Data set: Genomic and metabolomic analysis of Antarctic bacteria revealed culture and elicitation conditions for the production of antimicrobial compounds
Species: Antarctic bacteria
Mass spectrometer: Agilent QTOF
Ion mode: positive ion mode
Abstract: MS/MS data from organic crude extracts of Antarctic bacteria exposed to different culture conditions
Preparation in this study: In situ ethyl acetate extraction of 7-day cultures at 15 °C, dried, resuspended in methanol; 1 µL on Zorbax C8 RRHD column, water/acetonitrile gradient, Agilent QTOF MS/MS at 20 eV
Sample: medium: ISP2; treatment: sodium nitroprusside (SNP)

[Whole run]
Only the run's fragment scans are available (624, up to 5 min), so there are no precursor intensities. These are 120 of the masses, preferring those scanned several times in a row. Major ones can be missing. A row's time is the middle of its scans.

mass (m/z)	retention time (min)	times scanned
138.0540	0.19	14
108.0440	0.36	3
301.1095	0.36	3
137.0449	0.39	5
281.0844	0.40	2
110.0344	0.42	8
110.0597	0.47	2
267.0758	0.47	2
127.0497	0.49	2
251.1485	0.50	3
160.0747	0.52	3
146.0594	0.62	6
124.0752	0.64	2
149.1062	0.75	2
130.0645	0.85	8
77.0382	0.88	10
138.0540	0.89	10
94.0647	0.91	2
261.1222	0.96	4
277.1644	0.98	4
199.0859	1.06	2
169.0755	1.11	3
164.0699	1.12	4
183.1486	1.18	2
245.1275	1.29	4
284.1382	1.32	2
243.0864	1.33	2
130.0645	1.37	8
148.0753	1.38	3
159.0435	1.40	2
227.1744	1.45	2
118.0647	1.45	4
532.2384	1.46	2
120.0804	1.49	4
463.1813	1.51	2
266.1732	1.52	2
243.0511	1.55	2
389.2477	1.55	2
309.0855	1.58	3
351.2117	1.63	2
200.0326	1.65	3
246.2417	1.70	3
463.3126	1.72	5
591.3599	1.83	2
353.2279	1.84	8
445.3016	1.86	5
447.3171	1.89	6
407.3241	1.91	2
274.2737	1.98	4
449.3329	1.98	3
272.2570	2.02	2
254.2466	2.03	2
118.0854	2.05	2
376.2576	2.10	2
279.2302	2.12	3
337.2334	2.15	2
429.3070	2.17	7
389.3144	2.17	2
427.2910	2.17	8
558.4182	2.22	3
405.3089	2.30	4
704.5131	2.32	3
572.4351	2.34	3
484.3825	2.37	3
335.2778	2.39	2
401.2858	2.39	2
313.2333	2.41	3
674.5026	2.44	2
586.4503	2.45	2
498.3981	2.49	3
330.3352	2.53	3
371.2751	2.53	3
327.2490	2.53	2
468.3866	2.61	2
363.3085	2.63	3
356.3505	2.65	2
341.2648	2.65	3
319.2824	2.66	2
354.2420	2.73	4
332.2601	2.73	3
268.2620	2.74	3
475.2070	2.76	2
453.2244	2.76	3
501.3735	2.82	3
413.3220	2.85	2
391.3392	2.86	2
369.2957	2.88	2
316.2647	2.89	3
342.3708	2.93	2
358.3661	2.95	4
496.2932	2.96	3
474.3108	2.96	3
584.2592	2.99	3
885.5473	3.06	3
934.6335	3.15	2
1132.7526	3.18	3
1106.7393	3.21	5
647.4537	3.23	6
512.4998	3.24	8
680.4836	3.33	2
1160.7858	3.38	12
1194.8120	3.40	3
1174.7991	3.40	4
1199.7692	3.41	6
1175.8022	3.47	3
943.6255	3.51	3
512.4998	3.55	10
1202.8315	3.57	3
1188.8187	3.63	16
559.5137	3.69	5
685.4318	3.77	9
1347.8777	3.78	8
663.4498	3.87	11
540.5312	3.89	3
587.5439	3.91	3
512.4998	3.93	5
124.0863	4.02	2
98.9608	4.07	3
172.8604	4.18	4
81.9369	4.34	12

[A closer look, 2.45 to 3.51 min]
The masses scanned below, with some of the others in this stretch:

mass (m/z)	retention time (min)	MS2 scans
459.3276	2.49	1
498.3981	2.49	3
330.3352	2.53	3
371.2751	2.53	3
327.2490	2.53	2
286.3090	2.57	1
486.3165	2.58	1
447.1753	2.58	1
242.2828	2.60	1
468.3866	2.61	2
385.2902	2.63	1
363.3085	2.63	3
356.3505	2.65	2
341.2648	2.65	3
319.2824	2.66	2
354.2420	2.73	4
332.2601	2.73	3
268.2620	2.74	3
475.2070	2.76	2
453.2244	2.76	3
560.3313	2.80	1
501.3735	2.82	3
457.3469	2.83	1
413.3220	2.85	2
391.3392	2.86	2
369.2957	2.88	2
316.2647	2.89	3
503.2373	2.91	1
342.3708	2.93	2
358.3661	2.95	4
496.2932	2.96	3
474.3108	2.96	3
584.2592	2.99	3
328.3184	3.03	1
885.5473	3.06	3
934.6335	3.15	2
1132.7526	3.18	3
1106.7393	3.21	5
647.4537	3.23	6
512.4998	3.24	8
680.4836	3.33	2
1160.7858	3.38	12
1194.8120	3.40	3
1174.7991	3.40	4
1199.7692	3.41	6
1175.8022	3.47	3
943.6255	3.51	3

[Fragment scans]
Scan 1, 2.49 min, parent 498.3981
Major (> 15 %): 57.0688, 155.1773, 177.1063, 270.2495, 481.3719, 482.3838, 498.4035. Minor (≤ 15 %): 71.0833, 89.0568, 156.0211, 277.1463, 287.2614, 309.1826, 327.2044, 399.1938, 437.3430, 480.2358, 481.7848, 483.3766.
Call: Composition C25H56NO8+; not identified further. This scan alone may not settle the call.

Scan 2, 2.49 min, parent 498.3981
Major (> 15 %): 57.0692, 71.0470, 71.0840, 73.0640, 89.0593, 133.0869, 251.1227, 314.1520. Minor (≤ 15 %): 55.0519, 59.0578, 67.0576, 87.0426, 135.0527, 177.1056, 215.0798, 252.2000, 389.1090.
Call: Tentatively CCCCCCCCCCCOCCOCCOCCOCCOCCOCCOCCO or a related isomer (C25H52O8, [M+NH4]+). Estimated probability 0.52. Class: Organooxygen compounds.
Annotated peaks: 57.0692 = C4H9+; 71.0840 = C5H11+; 73.0640 = C4H9O+; 87.0426 = C4H7O2+; 89.0593 = C4H9O2+; 133.0869 = C6H13O3+

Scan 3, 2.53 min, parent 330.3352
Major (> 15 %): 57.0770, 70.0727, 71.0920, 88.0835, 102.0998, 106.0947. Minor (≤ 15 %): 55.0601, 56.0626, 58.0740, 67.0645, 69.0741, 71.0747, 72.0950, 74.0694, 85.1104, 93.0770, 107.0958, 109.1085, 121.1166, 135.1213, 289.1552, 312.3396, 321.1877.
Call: Composition C20H44NO2+; not identified further. This scan alone may not settle the call. Much of the strong signal is not assigned to this ion.

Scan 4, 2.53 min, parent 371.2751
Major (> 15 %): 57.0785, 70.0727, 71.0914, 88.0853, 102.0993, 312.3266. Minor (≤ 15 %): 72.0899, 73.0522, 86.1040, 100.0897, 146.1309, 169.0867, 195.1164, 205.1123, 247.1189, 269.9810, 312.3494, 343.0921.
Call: Composition C19H40NaO5+; not identified further. Another ion of the same compound would help confirm this. Much of the strong signal is not assigned to this ion.

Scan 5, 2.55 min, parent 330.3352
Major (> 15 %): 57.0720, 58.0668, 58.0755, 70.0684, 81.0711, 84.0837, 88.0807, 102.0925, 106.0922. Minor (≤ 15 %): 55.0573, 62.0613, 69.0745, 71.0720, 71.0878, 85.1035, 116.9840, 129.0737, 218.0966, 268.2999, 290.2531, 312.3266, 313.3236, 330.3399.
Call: Composition C20H44NO2+; not identified further. Much of the strong signal is not assigned to this ion.

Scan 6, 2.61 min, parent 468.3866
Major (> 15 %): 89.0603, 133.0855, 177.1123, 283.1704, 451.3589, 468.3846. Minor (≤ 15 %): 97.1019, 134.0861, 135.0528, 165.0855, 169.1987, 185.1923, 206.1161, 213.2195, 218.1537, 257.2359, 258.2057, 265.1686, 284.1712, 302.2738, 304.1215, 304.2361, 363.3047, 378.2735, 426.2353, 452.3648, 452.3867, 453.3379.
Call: Tentatively Hexaethylene glycol monododecyl ether, CCCCCCCCCCCCOCCOCCOCCOCCOCCOCCO or a related isomer (C24H50O7, [M+NH4]+). Estimated probability 0.63.
Annotated peaks: 213.2195 = C14H29O+; 218.1537 = C14H20NO+; 284.1712 = C11H26NO7+; 451.3589 = C24H51O7+ (loss of NH3); 468.3846 = precursor

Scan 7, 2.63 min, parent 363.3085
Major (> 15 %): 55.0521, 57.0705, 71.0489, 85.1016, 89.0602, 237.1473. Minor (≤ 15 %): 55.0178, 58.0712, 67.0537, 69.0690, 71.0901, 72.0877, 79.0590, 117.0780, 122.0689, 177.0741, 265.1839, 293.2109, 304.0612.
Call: Tentatively 3,6,9,12-Tetraoxatetracosan-1-ol, CCCCCCCCCCCCOCCOCCOCCOCCO or a related isomer (C20H42O5, [M+H]+). Estimated probability 0.59.
Annotated peaks: 55.0178 = C3H3O+; 57.0705 = C4H9+; 69.0690 = C5H9+; 71.0489 = C4H7O+; 85.1016 = C6H13+
Possible structures for C20H42O5 [M+H]+ (probability): 3,6,9,12-Tetraoxatetracosan-1-ol, CCCCCCCCCCCCOCCOCCOCCOCCO: 0.36; other: 0.64

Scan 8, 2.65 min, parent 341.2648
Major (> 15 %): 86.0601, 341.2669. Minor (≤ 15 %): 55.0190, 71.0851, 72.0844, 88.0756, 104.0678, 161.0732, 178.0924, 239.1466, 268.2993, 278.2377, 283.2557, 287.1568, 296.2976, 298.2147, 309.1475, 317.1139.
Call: Composition C18H38NaO4+; not identified further. Another ion of the same compound would help confirm this.

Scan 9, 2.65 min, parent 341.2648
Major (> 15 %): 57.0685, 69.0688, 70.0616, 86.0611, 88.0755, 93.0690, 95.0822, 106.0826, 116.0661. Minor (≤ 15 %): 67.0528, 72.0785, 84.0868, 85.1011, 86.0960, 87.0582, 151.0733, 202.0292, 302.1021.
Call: Composition C18H38NaO4+; not identified further. Another ion of the same compound would help confirm this. Much of the strong signal is not assigned to this ion.

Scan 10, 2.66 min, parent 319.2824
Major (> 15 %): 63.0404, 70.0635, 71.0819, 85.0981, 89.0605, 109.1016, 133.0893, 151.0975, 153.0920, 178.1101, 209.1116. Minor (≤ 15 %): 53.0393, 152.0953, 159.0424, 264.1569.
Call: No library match. No confident formula. Fragments with one fitting formula: 109.1016 C8H13+, 89.0605 C4H9O2+, 70.0635 C4H8N+, 53.0393 C4H5+. Possible markers: 89.0605 (polyethylene glycol unit), 70.0635 (proline immonium).

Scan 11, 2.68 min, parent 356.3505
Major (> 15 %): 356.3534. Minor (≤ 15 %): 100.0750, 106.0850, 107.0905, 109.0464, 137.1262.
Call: Ion formula probably C22H46NO2+. Estimated probability 0.52.
Annotated peaks: 100.0750 = C5H10NO+; 106.0850 = C4H12NO2+; 356.3534 = precursor

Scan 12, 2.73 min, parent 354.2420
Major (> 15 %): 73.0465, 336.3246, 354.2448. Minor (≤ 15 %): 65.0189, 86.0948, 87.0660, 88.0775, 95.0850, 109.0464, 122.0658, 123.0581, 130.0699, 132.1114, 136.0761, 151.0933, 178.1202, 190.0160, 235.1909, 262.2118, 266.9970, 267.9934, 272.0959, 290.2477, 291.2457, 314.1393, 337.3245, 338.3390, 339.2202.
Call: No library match. No confident formula. Fragments with one fitting formula: 132.1114 C5H14N3O+, 86.0948 C5H12N+. Possible markers: 86.0948 (leucine or isoleucine immonium).

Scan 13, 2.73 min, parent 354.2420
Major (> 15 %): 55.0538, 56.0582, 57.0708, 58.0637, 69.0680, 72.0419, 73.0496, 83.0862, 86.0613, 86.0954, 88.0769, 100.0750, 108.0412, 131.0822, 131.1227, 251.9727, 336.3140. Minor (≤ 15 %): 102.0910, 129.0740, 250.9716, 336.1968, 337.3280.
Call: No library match. No confident formula. Fragments with one fitting formula: 88.0769 C4H10NO+, 86.0954 C5H12N+, 86.0613 C4H8NO+, 83.0862 C6H11+, 58.0637 C3H8N+, 57.0708 C4H9+, 55.0538 C4H7+. Possible markers: 86.0954 (leucine or isoleucine immonium).

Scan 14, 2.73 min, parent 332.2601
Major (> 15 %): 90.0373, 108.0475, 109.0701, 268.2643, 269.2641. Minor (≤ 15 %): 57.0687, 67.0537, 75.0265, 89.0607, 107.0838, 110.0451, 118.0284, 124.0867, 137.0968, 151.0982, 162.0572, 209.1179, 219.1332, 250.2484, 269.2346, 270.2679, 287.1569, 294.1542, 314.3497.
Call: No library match. No confident formula. Fragments with one fitting formula: 89.0607 C4H9O2+, 57.0687 C4H9+.

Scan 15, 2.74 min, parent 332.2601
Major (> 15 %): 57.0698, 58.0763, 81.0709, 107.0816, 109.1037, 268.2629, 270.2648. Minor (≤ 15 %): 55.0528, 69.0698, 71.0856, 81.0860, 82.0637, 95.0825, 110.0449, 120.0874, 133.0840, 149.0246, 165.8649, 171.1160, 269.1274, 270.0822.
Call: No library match. Tentative formulas, best first: C21H34NO2+, score 0.27; C18H38NO2S+, score 0.11. Fragments with one fitting formula: 81.0709 C6H9+, 71.0856 C5H11+, 69.0698 C5H9+, 57.0698 C4H9+, 55.0528 C4H7+.

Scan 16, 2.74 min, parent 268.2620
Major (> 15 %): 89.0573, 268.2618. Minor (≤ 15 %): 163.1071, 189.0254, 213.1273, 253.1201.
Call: Composition C17H34NO+; not identified further. This scan alone may not settle the call.

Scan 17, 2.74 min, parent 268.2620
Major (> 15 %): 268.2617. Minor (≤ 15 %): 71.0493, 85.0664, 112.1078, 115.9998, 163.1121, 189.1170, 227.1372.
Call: Composition C17H34NO+; not identified further. This scan alone may not settle the call.

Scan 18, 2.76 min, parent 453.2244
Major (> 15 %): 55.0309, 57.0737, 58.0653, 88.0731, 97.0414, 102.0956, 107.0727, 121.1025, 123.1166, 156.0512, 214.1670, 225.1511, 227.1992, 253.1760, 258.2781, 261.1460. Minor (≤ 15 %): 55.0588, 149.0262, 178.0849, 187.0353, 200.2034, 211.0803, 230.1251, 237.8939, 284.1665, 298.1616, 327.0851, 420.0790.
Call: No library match. No confident formula. Fragments with one fitting formula: 123.1166 C9H15+, 58.0653 C3H8N+.

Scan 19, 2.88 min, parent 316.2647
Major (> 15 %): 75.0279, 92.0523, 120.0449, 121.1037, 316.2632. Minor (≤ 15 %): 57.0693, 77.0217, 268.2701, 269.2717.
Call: Ion formula probably C18H38NOS+. Estimated probability 0.68.
Annotated peaks: 92.0523 = C3H10NS+; 316.2632 = precursor
Possible structures for C18H37NOS [M+H]+ (probability): 2-hexyl-N-(2-methylsulfanylethyl)nonanamide, CCCCCCCC(CCCCCC)C(=O)NCCSC: 0.20; 3-methylsulfanyl-N-tetradecylpropanamide, CCCCCCCCCCCCCCNC(=O)CCSC: 0.05; other: 0.75

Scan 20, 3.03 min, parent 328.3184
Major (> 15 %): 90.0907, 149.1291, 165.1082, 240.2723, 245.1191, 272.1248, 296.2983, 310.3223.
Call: Ion formula probably C20H42NO2+. This scan alone may not settle the call. Much of the strong signal is not assigned to this ion.

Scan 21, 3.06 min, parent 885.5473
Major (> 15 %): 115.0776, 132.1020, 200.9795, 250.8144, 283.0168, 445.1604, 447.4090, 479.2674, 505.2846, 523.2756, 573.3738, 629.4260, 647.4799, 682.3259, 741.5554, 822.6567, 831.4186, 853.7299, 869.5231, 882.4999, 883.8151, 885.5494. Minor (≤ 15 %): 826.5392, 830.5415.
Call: Ion formula probably C45H83NaO13P+.

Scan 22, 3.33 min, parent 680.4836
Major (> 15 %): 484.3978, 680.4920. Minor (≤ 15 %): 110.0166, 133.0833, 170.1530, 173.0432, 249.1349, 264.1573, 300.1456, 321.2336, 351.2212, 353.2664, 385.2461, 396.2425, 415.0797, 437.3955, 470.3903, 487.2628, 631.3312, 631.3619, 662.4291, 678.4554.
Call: Ion formula probably C42H66NO6+. Another ion of the same compound would help confirm this. Estimated probability 0.59.
Annotated peaks: 170.1530 = C10H20NO+; 173.0432 = C7H9O5+; 264.1573 = C15H22NO3+; 300.1456 = C14H22NO6+; 353.2664 = C21H37O4+; 437.3955 = C28H53O3+; 484.3978 = C28H54NO5+; 680.4920 = precursor

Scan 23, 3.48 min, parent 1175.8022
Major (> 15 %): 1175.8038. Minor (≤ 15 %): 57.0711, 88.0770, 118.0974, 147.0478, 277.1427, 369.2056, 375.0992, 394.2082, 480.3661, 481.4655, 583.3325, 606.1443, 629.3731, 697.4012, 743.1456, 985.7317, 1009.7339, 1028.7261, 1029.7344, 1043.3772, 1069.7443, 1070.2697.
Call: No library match. No confident formula. Fragments with one fitting formula: 118.0974 C4H12N3O+, 88.0770 C4H10NO+, 57.0711 C4H9+.

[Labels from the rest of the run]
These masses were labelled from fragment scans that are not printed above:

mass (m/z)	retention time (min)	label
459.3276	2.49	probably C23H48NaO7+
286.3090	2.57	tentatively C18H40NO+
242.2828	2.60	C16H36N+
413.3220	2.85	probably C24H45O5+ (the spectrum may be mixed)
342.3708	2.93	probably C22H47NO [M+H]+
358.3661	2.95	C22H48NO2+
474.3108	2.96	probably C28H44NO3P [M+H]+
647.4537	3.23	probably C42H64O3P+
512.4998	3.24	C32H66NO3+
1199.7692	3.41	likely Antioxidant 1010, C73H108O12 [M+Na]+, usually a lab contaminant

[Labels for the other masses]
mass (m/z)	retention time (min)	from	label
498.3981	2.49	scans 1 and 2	tentatively CCCCCCCCCCCOCCOCCOCCOCCOCCOCCOCCO or an isomer, C25H52O8 [M+NH4]+, usually a lab contaminant
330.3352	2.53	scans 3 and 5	probably C20H44NO2+ (the spectrum may be mixed)
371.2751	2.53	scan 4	probably C19H40NaO5+ (the spectrum may be mixed)
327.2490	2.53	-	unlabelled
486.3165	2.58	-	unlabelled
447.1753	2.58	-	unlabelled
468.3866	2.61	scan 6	tentatively Hexaethylene glycol monododecyl ether or an isomer, C24H50O7 [M+NH4]+, usually a lab contaminant
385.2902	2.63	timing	probably [M+Na]+ of the molecule that gives 363.3085 (tentatively 3,6,9,12-Tetraoxatetracosan-1-ol or an isomer), usually a lab contaminant
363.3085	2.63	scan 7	tentatively 3,6,9,12-Tetraoxatetracosan-1-ol or an isomer, C20H42O5 [M+H]+, usually a lab contaminant
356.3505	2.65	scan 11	tentatively C22H46NO2+
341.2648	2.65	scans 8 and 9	probably C18H38NaO4+
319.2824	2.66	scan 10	unlabelled
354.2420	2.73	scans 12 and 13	unlabelled
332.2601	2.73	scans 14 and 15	unlabelled
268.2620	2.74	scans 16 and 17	probably C17H34NO+
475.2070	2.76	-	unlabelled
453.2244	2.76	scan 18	unlabelled
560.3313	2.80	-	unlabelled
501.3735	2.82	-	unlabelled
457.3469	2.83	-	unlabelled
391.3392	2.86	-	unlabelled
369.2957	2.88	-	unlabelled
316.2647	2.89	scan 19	tentatively C18H38NOS+
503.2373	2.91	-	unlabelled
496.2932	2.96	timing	probably [M+Na]+ of the molecule that gives 474.3108 (C28H44NO3P)
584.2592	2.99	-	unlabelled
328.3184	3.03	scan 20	tentatively C20H42NO2+ (the spectrum may be mixed)
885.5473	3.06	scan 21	tentatively C45H83NaO13P+
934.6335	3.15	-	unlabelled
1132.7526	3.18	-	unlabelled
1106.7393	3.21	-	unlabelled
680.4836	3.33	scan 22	tentatively C42H66NO6+
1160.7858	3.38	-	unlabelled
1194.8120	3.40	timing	probably [M+NH4]+ of the molecule that gives 1199.7692 (likely Antioxidant 1010), usually a lab contaminant
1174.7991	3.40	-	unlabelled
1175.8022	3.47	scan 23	unlabelled
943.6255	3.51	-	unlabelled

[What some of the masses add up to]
- At 2.63 min, 2 masses probably come from one molecule, tentatively 3,6,9,12-Tetraoxatetracosan-1-ol or an isomer (C20H42O5), usually a lab contaminant: 363.3085 [M+H]+ and 385.2902 [M+Na]+.
- At 2.96 min, 2 masses probably come from one molecule, C28H44NO3P: 474.3108 [M+H]+ and 496.2932 [M+Na]+.
- At 3.41 min, 2 masses probably come from one molecule, likely Antioxidant 1010 (C73H108O12), usually a lab contaminant: 1199.7692 [M+Na]+ and 1194.8120 [M+NH4]+.